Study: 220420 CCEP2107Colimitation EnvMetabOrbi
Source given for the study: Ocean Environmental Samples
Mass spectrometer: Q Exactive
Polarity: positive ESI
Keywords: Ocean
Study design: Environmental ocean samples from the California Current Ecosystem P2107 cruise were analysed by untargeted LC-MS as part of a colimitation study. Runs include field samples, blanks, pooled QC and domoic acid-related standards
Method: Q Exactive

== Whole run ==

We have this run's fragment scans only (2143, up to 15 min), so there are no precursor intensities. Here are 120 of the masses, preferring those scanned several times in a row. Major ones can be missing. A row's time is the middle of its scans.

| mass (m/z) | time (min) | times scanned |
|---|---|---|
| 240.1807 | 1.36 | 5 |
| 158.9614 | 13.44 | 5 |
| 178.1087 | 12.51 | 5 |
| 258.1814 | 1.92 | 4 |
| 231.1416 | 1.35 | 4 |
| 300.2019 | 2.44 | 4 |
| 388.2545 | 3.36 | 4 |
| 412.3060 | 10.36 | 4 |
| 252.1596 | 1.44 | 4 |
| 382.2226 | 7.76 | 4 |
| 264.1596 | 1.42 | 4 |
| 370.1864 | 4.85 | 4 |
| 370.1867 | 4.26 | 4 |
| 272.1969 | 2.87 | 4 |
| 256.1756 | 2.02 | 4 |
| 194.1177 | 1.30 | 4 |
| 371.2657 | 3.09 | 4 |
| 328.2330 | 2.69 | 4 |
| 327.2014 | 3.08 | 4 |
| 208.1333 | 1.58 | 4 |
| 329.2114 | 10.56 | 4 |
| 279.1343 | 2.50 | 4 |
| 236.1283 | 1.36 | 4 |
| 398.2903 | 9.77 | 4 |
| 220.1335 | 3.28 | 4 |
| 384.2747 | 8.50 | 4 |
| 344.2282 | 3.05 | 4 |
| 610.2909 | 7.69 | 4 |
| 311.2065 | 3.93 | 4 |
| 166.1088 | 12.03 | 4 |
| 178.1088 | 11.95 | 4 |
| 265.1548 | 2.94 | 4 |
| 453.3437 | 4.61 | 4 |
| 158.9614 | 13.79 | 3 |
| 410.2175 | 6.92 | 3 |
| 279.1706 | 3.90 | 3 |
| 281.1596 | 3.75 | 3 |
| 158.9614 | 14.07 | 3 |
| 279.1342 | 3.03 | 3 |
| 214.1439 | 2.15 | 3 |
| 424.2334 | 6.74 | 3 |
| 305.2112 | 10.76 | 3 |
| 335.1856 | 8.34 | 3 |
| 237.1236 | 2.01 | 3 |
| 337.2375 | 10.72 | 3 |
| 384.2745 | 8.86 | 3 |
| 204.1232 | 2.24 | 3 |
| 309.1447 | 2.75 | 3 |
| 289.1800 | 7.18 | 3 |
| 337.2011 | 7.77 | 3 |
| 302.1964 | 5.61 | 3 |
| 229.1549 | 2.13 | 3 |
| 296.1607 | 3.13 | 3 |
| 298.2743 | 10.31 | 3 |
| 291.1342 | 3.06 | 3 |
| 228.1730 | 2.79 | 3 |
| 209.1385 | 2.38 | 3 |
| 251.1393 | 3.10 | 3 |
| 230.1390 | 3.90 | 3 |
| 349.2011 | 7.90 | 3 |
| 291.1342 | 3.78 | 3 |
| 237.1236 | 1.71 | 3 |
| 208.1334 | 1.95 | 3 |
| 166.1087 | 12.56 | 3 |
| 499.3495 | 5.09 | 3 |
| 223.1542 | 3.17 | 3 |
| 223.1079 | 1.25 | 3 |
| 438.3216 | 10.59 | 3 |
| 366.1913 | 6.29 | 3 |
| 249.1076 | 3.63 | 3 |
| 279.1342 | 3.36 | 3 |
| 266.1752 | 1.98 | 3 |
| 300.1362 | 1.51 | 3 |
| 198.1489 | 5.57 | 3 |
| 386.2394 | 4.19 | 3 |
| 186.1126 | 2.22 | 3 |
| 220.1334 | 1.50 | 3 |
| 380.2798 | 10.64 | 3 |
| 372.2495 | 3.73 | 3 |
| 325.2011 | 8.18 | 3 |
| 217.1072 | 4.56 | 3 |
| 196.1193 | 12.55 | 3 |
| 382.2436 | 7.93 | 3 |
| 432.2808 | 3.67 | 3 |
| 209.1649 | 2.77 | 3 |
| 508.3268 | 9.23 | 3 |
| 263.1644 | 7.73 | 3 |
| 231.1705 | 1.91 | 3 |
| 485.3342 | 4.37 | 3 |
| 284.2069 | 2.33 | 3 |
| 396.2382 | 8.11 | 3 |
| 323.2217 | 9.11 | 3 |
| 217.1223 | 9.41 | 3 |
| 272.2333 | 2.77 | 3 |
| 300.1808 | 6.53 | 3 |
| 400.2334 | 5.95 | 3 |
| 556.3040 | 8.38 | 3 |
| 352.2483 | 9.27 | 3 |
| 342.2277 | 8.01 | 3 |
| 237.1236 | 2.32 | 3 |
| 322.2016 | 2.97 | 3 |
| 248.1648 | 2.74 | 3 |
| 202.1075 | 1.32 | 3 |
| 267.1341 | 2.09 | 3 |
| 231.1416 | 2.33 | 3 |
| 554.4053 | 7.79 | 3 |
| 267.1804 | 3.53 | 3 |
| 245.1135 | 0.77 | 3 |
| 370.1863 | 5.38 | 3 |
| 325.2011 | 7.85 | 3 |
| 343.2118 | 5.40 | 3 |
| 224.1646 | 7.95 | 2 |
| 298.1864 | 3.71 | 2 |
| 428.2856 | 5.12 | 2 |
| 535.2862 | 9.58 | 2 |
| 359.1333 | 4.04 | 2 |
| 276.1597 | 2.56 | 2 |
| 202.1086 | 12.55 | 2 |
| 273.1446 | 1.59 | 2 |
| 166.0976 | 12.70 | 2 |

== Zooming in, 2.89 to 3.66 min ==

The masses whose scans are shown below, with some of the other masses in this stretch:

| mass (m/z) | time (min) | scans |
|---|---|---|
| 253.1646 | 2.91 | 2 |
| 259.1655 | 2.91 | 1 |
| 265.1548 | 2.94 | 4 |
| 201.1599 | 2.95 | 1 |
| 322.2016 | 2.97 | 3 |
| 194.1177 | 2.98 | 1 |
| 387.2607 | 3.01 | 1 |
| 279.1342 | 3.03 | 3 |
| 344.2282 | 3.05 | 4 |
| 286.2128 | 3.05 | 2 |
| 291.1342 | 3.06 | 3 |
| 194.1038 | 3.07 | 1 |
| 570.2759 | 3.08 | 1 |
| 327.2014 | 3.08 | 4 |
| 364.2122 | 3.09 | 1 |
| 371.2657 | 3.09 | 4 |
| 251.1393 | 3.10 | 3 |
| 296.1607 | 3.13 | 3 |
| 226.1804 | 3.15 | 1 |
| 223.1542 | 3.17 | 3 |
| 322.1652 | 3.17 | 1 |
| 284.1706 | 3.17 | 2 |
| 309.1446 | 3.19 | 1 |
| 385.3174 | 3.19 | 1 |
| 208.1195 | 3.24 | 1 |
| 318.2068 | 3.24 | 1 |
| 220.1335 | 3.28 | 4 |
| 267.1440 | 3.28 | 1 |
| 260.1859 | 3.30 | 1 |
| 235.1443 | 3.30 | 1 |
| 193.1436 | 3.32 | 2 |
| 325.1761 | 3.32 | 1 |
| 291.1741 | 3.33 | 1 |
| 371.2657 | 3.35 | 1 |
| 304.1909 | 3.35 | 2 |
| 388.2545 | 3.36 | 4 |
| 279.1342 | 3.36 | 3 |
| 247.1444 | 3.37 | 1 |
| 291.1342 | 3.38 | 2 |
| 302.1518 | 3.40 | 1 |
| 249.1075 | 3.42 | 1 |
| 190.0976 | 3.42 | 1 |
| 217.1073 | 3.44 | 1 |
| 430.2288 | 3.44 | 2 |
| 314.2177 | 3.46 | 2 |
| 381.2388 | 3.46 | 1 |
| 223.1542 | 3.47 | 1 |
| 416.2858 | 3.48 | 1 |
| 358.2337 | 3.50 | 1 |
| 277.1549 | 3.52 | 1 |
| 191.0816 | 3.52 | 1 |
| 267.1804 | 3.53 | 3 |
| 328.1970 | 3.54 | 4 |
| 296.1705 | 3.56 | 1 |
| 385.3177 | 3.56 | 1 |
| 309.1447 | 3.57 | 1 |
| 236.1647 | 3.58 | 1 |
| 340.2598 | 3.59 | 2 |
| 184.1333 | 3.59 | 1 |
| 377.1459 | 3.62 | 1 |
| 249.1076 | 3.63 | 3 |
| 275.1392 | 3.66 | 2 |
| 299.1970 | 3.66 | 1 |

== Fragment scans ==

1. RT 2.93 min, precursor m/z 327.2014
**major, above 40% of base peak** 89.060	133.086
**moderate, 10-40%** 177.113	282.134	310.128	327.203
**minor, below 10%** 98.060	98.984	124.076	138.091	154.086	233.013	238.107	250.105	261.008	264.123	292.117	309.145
Tentatively heptaethylene glycol, OCCOCCOCCOCCOCCOCCOCCO (C14H30O8, [M+H]+). This scan alone may not settle the call. Confidence 0.58.
Candidates for C14H30O8 [M+H]+, with the chance of each: heptaethylene glycol, OCCOCCOCCOCCOCCOCCOCCO, p=0.58; something else, p=0.42
Peak assignments: 89.060 = C4H9O2+; 177.113 = C8H17O4+ loss of C6H14O4; 327.203 = C14H31O8+ precursor

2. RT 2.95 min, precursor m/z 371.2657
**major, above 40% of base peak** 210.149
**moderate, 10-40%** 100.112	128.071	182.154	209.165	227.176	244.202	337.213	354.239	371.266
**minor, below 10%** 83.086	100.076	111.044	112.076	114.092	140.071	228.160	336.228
Likely N'-[6-[(6-amino-6-oxohexanoyl)amino]hexyl]hexanediamide, NC(=O)CCCCC(=O)NCCCCCCNC(=O)CCCCC(N)=O (C18H34N4O4, [M+H]+). Confidence 0.76.
Candidates for C18H34N4O4 [M+H]+, with the chance of each: N'-[6-[(6-amino-6-oxohexanoyl)amino]hexyl]hexanediamide, NC(=O)CCCCC(=O)NCCCCCCNC(=O)CCCCC(N)=O, p=0.76; something else, p=0.24
Peak assignments: 100.076 = C5H10NO+; 100.112 = C6H14N+; 111.044 = C6H7O2+; 128.071 = C6H10NO2+; 140.071 = C7H10NO2+; 182.154 = C11H20NO+ loss of C7H15N3O3; 209.165 = C12H21N2O+ loss of C6H14N2O3; 210.149 = C12H20NO2+ loss of C6H15N3O2; 227.176 = C12H23N2O2+ loss of C6H12N2O2; 228.160 = C12H22NO3+ loss of C6H13N3O; 244.202 = C12H26N3O2+ loss of C6H9NO2; 336.228 = C18H30N3O3+ loss of H2O + NH3; 354.239 = C18H32N3O4+ loss of NH3; 371.266 = C18H35N4O4+ precursor

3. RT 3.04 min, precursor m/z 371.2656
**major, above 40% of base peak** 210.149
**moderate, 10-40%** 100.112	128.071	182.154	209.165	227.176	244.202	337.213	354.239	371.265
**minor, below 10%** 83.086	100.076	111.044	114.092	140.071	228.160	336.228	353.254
Likely N'-[6-[(6-amino-6-oxohexanoyl)amino]hexyl]hexanediamide, NC(=O)CCCCC(=O)NCCCCCCNC(=O)CCCCC(N)=O (C18H34N4O4, [M+H]+). Confidence 0.76.
Candidates for C18H34N4O4 [M+H]+, with the chance of each: N'-[6-[(6-amino-6-oxohexanoyl)amino]hexyl]hexanediamide, NC(=O)CCCCC(=O)NCCCCCCNC(=O)CCCCC(N)=O, p=0.76; something else, p=0.24
Peak assignments: 100.076 = C5H10NO+; 100.112 = C6H14N+; 111.044 = C6H7O2+; 128.071 = C6H10NO2+; 140.071 = C7H10NO2+; 182.154 = C11H20NO+ loss of C7H15N3O3; 209.165 = C12H21N2O+ loss of C6H14N2O3; 210.149 = C12H20NO2+ loss of C6H15N3O2; 227.176 = C12H23N2O2+ loss of C6H12N2O2; 228.160 = C12H22NO3+ loss of C6H13N3O; 244.202 = C12H26N3O2+ loss of C6H9NO2; 336.228 = C18H30N3O3+ loss of H2O + NH3; 354.239 = C18H32N3O4+ loss of NH3; 371.265 = C18H35N4O4+ precursor

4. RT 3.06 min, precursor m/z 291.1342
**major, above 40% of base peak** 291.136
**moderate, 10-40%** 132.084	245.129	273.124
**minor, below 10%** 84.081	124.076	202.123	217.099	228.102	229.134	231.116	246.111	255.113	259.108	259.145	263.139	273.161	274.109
Best ion formula, uncertain: C15H19N2O4+. Confidence 0.75.
Peak assignments: 84.081 = C5H10N+; 124.076 = C7H10NO+ loss of C8H9NO3; 202.123 = C13H16NO+ loss of C2H3NO3; 228.102 = C14H14NO2+ loss of CH5NO2; 229.134 = C14H17N2O+ loss of CH2O3; 245.129 = C14H17N2O2+ loss of CH2O2; 255.113 = C15H15N2O2+ loss of 2 H2O; 259.108 = C14H15N2O3+ loss of CH4O; 263.139 = C14H19N2O3+ loss of CO; 273.124 = C15H17N2O3+ loss of H2O; 291.136 = C15H19N2O4+ precursor

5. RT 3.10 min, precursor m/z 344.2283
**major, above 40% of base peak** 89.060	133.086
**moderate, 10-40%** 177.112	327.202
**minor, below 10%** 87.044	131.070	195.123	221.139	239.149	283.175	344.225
Elutes with scan 1, and the two masses fit one molecule, C14H30O8, as [M+H]+ there and [M+NH4]+ here. [M+NH4]+ of C14H30O8: heptaethylene glycol, OCCOCCOCCOCCOCCOCCOCCO. Confidence 0.96. Likely class: Organooxygen compounds.
Candidates for C14H30O8 [M+NH4]+, with the chance of each: heptaethylene glycol, OCCOCCOCCOCCOCCOCCOCCO, p=0.96; something else, p=0.04
Peak assignments: 89.060 = C4H9O2+; 177.112 = C8H17O4+; 327.202 = C14H31O8+ loss of NH3; 344.225 = C14H34NO8+ precursor

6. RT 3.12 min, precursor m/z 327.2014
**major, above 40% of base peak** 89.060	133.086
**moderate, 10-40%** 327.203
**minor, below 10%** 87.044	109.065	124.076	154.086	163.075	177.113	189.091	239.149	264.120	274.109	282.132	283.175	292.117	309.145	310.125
Appears at about the same time as scan 5, and the two masses fit one molecule, C14H30O8, as [M+NH4]+ there and [M+H]+ here. [M+H]+ of C14H30O8; a weak lead is heptaethylene glycol, OCCOCCOCCOCCOCCOCCOCCO or something close to it. Confidence 0.68.
Candidates for C14H30O8 [M+H]+, with the chance of each: heptaethylene glycol, OCCOCCOCCOCCOCCOCCOCCO, p=0.13; something else, p=0.87
Peak assignments: 89.060 = C4H9O2+; 177.113 = C8H17O4+ loss of C6H14O4; 327.203 = C14H31O8+ precursor

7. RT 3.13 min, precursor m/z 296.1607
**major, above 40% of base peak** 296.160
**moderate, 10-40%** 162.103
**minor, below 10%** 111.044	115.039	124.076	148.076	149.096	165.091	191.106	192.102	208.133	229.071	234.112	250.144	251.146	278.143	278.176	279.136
C14H22N3O4+; most likely C14H21N3O4 as [M+H]+. No structure assigned. This scan alone may not settle the call. Confidence 0.75.
Candidates for C14H21N3O4 [M+H]+, with the chance of each: Cc1cc2nc(N)n(CC(O)C(O)C(O)CO)c2cc1C (in silico), p=0.17; something else, p=0.83
Peak assignments: 111.044 = C6H7O2+ loss of C8H15N3O2; 115.039 = C5H7O3+ loss of C9H15N3O; 124.076 = C7H10NO+ loss of C7H12N2O3; 148.076 = C9H10NO+ loss of C5H12N2O3; 149.096 = C10H13O+ loss of C4H9N3O3; 162.103 = C9H12N3+ loss of C5H10O4; 165.091 = C10H13O2+ loss of C4H9N3O2; 191.106 = C12H15O2+ loss of C2H7N3O2; 192.102 = C11H14NO2+ loss of C3H8N2O2; 208.133 = C12H18NO2+ loss of C2H4N2O2; 234.112 = C13H16NO3+ loss of CH6N2O; 296.160 = C14H22N3O4+ precursor

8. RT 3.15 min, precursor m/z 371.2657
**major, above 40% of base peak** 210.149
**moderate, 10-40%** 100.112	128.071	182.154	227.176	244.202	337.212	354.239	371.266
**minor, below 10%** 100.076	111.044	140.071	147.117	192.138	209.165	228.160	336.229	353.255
Likely N'-[6-[(6-amino-6-oxohexanoyl)amino]hexyl]hexanediamide, NC(=O)CCCCC(=O)NCCCCCCNC(=O)CCCCC(N)=O (C18H34N4O4, [M+H]+). Confidence 0.76.
Candidates for C18H34N4O4 [M+H]+, with the chance of each: N'-[6-[(6-amino-6-oxohexanoyl)amino]hexyl]hexanediamide, NC(=O)CCCCC(=O)NCCCCCCNC(=O)CCCCC(N)=O, p=0.76; something else, p=0.24
Peak assignments: 100.076 = C5H10NO+; 100.112 = C6H14N+; 111.044 = C6H7O2+; 128.071 = C6H10NO2+; 140.071 = C7H10NO2+; 182.154 = C11H20NO+ loss of C7H15N3O3; 209.165 = C12H21N2O+ loss of C6H14N2O3; 210.149 = C12H20NO2+ loss of C6H15N3O2; 227.176 = C12H23N2O2+ loss of C6H12N2O2; 228.160 = C12H22NO3+ loss of C6H13N3O; 244.202 = C12H26N3O2+ loss of C6H9NO2; 336.229 = C18H30N3O3+ loss of H2O + NH3; 354.239 = C18H32N3O4+ loss of NH3; 371.266 = C18H35N4O4+ precursor

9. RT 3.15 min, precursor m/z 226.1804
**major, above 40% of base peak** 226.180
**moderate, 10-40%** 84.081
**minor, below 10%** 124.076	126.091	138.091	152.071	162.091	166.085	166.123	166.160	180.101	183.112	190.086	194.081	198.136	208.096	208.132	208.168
C13H24NO2+; most likely C13H23NO2 as [M+H]+. No structure assigned.

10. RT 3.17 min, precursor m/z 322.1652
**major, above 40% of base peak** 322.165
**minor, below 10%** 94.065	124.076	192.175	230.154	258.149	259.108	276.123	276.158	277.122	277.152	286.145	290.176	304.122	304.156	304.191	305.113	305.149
Best ion formula, uncertain: C17H24NO5+. Confidence 0.72.
Peak assignments: 94.065 = C6H8N+; 124.076 = C7H10NO+ loss of C10H14O4; 192.175 = C13H22N+ loss of C4H2O5; 230.154 = C15H20NO+ loss of C2H4O4; 258.149 = C16H20NO2+ loss of CH2O2 + H2O; 276.123 = C15H18NO4+ loss of C2H6O; 286.145 = C17H20NO3+ loss of 2 H2O; 322.165 = C17H24NO5+ precursor

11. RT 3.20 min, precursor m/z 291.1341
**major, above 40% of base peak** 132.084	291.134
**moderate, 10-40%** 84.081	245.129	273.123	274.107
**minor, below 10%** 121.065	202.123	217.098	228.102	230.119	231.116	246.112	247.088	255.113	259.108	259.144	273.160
Best ion formula, uncertain: C15H19N2O4+. Confidence 0.75.
Peak assignments: 84.081 = C5H10N+; 121.065 = C8H9O+ loss of C7H10N2O3; 202.123 = C13H16NO+ loss of C2H3NO3; 217.098 = C12H13N2O2+ loss of C3H6O2; 228.102 = C14H14NO2+ loss of CH5NO2; 230.119 = C14H16NO2+ loss of CH3NO2; 245.129 = C14H17N2O2+ loss of CH2O2; 246.112 = C14H16NO3+ loss of CH3NO; 255.113 = C15H15N2O2+ loss of 2 H2O; 259.108 = C14H15N2O3+ loss of CH4O; 273.123 = C15H17N2O3+ loss of H2O; 274.107 = C15H16NO4+ loss of NH3; 291.134 = C15H19N2O4+ precursor

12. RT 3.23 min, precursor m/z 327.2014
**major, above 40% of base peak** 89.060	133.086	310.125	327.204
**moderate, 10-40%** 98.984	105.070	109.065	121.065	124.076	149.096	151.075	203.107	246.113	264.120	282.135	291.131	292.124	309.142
Elutes with scan 5, and the two masses fit one molecule, C14H30O8, as [M+NH4]+ there and [M+H]+ here. Going by this scan only: Small ions: 124.076 C7H10NO+, 121.065 C8H9O+, 109.065 C7H9O+, 105.070 C8H9+, 89.060 C4H9O2+. Possible markers: 89.060 (polyethylene glycol unit). Formula: undetermined. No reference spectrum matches.

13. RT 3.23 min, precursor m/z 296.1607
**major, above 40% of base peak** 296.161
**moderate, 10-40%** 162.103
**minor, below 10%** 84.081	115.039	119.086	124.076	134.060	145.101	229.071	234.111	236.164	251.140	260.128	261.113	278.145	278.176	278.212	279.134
C14H22N3O4+; most likely C14H21N3O4 as [M+H]+. No structure assigned. This scan alone may not settle the call. Confidence 0.71.
Candidates for C14H21N3O4 [M+H]+, with the chance of each: Cc1cc2nc(N)n(CC(O)C(O)C(O)CO)c2cc1C (in silico), p=0.16; something else, p=0.84
Peak assignments: 84.081 = C5H10N+; 115.039 = C5H7O3+ loss of C9H15N3O; 124.076 = C7H10NO+ loss of C7H12N2O3; 162.103 = C9H12N3+ loss of C5H10O4; 251.140 = C13H19N2O3+ loss of CH3NO; 279.134 = C14H19N2O4+ loss of NH3; 296.161 = C14H22N3O4+ precursor

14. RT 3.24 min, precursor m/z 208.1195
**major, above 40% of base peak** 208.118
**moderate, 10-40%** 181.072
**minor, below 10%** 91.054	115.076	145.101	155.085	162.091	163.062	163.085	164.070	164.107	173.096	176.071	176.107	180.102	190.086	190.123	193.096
Best ion formula, uncertain: C9H14N5O+. This spectrum alone may not be enough to confirm it.

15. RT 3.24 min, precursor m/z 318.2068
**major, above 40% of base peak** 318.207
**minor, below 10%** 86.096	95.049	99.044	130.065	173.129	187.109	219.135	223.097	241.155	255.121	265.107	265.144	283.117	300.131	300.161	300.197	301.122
Best ion formula, uncertain: C19H28NO3+.

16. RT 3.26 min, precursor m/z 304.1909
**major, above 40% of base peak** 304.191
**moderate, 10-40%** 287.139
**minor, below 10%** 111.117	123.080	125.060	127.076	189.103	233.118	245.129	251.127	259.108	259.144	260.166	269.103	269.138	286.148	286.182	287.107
Best ion formula, uncertain: C18H26NO3+. This spectrum alone may not be enough to confirm it.

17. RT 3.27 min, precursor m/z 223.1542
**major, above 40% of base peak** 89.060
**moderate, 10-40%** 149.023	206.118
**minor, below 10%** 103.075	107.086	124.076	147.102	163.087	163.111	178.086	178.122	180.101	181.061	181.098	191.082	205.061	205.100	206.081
Small ions: 147.102 C7H15O3+, 124.076 C7H10NO+, 103.075 C5H11O2+, 89.060 C4H9O2+. Possible markers: 89.060 (polyethylene glycol unit). Ranked ion formulas (unconfirmed): C10H23O5+ 0.09. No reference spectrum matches.

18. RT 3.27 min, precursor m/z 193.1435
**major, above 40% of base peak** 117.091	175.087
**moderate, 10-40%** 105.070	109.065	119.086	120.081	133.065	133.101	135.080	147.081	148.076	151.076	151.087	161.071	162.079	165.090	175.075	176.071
Small ions: 120.081 C8H10N+, 117.091 C6H13O2+. Possible markers: 120.081 (phenylalanine immonium). Formula: undetermined. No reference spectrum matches.

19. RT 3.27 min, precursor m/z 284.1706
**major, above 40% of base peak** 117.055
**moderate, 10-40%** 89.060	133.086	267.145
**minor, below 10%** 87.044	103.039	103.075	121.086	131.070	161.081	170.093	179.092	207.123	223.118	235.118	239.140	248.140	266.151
Tentatively COC(=O)COCCOCCOCCOCCO (C11H22O7, [M+NH4]+). Confidence 0.69. Likely class: Carboxylic acids and derivatives.
Candidates for C11H22O7 [M+NH4]+, with the chance of each: COC(=O)COCCOCCOCCOCCO, p=0.69; something else, p=0.31
Peak assignments: 89.060 = C4H9O2+ loss of C7H17NO5; 117.055 = C5H9O3+; 267.145 = C11H23O7+ loss of NH3

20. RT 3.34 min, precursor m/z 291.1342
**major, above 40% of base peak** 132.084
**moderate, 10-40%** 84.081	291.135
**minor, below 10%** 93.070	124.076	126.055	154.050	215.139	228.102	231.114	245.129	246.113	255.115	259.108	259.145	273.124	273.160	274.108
Best ion formula, uncertain: C15H19N2O4+.

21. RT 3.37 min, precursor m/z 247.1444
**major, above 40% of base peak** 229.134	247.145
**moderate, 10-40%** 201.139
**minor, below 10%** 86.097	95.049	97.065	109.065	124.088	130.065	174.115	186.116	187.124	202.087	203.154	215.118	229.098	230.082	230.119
The ion is C14H19N2O2+. Confidence 1.00.
Peak assignments: 97.065 = C6H9O+ loss of C8H10N2O; 201.139 = C13H17N2+ loss of CH2O2; 203.154 = C13H19N2+ loss of CO2; 229.134 = C14H17N2O+ loss of H2O; 247.145 = C14H19N2O2+ precursor

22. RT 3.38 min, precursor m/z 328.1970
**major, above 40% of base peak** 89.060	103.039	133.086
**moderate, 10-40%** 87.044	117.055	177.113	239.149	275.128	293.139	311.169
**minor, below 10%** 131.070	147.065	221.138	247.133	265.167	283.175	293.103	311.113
[M+NH4]+ of C13H26O8; a weak lead is O=COCCOCCOCCOCCOCCOCCO or something close to it. Confidence 0.51.
Candidates for C13H26O8 [M+NH4]+, with the chance of each: O=COCCOCCOCCOCCOCCOCCO, p=0.35; COC(=O)COCCOCCOCCOCCOCCO, p=0.04; something else, p=0.61
Peak assignments: 87.044 = C4H7O2+; 89.060 = C4H9O2+; 103.039 = C4H7O3+; 117.055 = C5H9O3+; 131.070 = C6H11O3+; 147.065 = C6H11O4+; 177.113 = C8H17O4+ loss of C5H13NO4; 221.138 = C10H21O5+ loss of C3H9NO3; 239.149 = C10H23O6+ loss of C3H7NO2; 283.175 = C12H27O7+ loss of CH3NO

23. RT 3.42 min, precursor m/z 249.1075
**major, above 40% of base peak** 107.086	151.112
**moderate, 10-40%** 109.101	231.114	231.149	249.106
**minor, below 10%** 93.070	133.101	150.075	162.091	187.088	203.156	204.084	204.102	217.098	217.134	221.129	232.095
Small ions: 109.101 C8H13+, 107.086 C8H11+, 93.070 C7H9+. Formula: undetermined. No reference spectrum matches.

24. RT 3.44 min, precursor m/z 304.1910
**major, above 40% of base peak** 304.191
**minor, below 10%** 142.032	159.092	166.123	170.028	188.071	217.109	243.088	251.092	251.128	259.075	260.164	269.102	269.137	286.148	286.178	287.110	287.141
Best ion formula, uncertain: C18H26NO3+.

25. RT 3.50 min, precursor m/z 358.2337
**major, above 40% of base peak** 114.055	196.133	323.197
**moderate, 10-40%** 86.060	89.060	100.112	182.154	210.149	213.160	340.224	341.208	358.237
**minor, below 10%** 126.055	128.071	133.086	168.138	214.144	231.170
C17H32N3O5+; most likely C17H31N3O5 as [M+H]+. No structure assigned. Confidence 0.94.
Peak assignments: 86.060 = C4H8NO+; 100.112 = C6H14N+; 114.055 = C5H8NO2+; 126.055 = C6H8NO2+; 128.071 = C6H10NO2+; 168.138 = C10H18NO+ loss of C7H14N2O4; 182.154 = C11H20NO+ loss of C6H12N2O4; 196.133 = C11H18NO2+ loss of C6H14N2O3; 210.149 = C12H20NO2+ loss of C5H12N2O3; 213.160 = C11H21N2O2+ loss of C6H11NO3; 214.144 = C11H20NO3+ loss of C6H12N2O2; 231.170 = C11H23N2O3+ loss of C6H9NO2; 323.197 = C17H27N2O4+ loss of H2O + NH3; 340.224 = C17H30N3O4+ loss of H2O; 341.208 = C17H29N2O5+ loss of NH3; 358.237 = C17H32N3O5+ precursor

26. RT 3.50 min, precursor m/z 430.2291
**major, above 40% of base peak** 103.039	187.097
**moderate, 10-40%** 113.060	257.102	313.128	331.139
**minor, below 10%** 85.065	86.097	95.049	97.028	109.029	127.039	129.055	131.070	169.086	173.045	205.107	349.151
Small ions: 131.070 C6H11O3+, 113.060 C6H9O2+, 103.039 C4H7O3+, 95.049 C6H7O+, 85.065 C5H9O+. Ranked ion formulas (unconfirmed): C17H36NO11+ 0.44. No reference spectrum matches.

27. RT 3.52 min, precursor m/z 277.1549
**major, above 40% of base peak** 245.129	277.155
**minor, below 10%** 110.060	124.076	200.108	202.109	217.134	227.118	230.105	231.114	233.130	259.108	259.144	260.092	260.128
Best ion formula, uncertain: C15H21N2O3+. Confidence 0.74.
Peak assignments: 227.118 = C14H15N2O+; 245.129 = C14H17N2O2+ loss of CH4O; 259.144 = C15H19N2O2+ loss of H2O; 277.155 = C15H21N2O3+ precursor

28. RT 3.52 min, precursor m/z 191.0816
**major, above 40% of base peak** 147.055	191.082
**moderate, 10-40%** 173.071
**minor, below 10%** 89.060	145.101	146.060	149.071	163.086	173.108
The ion is C10H11N2O2+. Confidence 1.00.
Peak assignments: 147.055 = C8H7N2O+ loss of C2H4O; 173.071 = C10H9N2O+ loss of H2O; 191.082 = C10H11N2O2+ precursor

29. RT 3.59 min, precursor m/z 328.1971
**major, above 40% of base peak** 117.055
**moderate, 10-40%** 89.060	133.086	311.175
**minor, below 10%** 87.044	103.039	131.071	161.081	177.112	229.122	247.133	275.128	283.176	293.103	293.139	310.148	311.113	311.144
[M+NH4]+ of C13H26O8; a weak lead is COC(=O)COCCOCCOCCOCCOCCO or something close to it. Confidence 0.52.
Candidates for C13H26O8 [M+NH4]+, with the chance of each: COC(=O)COCCOCCOCCOCCOCCO, p=0.24; something else, p=0.76
Peak assignments: 89.060 = C4H9O2+; 117.055 = C5H9O3+; 161.081 = C7H13O4+; 177.112 = C8H17O4+ loss of C5H13NO4

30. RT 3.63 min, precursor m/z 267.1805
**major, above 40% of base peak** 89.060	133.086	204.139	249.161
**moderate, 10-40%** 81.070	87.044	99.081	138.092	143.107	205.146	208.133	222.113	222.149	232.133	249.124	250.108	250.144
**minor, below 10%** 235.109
Small ions: 138.092 C8H12NO+, 89.060 C4H9O2+. Possible markers: 89.060 (polyethylene glycol unit). Formula: undetermined. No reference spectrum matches.

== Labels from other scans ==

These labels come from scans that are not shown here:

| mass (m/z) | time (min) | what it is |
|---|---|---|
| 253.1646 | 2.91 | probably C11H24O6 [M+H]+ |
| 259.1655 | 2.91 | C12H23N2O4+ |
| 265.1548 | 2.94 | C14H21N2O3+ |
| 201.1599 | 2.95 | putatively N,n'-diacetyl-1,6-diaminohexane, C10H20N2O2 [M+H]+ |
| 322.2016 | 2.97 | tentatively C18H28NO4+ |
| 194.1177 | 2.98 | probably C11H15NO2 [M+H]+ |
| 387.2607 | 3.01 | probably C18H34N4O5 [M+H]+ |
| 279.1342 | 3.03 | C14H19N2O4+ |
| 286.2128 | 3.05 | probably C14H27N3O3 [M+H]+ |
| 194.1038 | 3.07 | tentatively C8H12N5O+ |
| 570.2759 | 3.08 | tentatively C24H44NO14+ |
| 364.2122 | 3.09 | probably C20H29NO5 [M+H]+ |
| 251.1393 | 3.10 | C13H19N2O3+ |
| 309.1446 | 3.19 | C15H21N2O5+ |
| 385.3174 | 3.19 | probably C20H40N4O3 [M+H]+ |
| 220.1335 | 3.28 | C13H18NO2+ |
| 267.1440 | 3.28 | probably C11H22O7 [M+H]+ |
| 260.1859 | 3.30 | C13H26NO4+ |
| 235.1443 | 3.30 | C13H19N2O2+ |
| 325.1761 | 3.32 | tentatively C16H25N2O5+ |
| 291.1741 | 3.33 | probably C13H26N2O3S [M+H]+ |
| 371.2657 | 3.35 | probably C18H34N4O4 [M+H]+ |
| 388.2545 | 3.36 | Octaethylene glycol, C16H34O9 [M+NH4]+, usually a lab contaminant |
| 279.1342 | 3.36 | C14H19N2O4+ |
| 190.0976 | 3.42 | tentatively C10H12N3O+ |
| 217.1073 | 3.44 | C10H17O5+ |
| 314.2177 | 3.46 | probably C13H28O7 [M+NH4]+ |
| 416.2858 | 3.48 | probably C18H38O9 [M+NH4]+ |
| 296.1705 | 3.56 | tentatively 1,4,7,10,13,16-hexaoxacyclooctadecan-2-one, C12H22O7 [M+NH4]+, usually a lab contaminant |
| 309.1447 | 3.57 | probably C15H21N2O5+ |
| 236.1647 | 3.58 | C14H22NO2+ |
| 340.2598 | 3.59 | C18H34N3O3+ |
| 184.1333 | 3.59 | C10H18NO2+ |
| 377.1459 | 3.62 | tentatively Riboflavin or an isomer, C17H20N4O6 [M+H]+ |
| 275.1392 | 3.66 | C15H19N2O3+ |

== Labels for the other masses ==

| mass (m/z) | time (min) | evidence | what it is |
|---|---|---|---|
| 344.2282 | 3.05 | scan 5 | heptaethylene glycol, C14H30O8 [M+NH4]+, usually a lab contaminant |
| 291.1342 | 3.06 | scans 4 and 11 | tentatively C15H19N2O4+ |
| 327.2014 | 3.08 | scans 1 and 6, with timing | probably [M+H]+ of the molecule that gives 344.2282 (heptaethylene glycol), usually a lab contaminant |
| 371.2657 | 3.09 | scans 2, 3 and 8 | likely N'-[6-[(6-amino-6-oxohexanoyl)amino]hexyl]hexanediamide, C18H34N4O4 [M+H]+, usually a lab contaminant |
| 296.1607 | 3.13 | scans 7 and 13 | probably C14H21N3O4 [M+H]+ |
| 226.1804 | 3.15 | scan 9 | probably C13H23NO2 [M+H]+ |
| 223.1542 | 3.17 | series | likely a PEG-type polymer or detergent, one of a series 44.026 Da apart in neutral mass |
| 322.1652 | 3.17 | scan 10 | tentatively C17H24NO5+ |
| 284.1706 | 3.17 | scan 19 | tentatively COC(=O)COCCOCCOCCOCCO, C11H22O7 [M+NH4]+, usually a lab contaminant |
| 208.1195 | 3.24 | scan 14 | tentatively C9H14N5O+ |
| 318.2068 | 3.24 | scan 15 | tentatively C19H28NO3+ |
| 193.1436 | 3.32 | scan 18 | no label |
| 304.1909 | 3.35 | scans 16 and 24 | tentatively C18H26NO3+ |
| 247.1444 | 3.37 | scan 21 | C14H19N2O2+ |
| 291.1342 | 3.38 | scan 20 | tentatively C15H19N2O4+ |
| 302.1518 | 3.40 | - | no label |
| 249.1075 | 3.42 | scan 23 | no label |
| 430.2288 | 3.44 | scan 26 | no label |
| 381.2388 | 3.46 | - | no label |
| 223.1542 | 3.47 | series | likely a PEG-type polymer or detergent, one of a series 44.026 Da apart in neutral mass |
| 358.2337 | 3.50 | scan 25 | probably C17H31N3O5 [M+H]+ |
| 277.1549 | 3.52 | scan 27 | tentatively C15H21N2O3+ |
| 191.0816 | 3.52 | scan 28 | C10H11N2O2+ |
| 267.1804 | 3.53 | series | likely a PEG-type polymer or detergent, one of a series 44.026 Da apart in neutral mass |
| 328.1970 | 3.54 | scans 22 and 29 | tentatively O=COCCOCCOCCOCCOCCOCCO or an isomer, C13H26O8 [M+NH4]+, usually a lab contaminant |
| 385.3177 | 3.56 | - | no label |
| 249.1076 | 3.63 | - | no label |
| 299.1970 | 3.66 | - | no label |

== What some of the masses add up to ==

- At 3.05 min, 2 masses probably come from one molecule, heptaethylene glycol (C14H30O8), usually a lab contaminant: 344.2282 [M+NH4]+ and 327.2014 [M+H]+.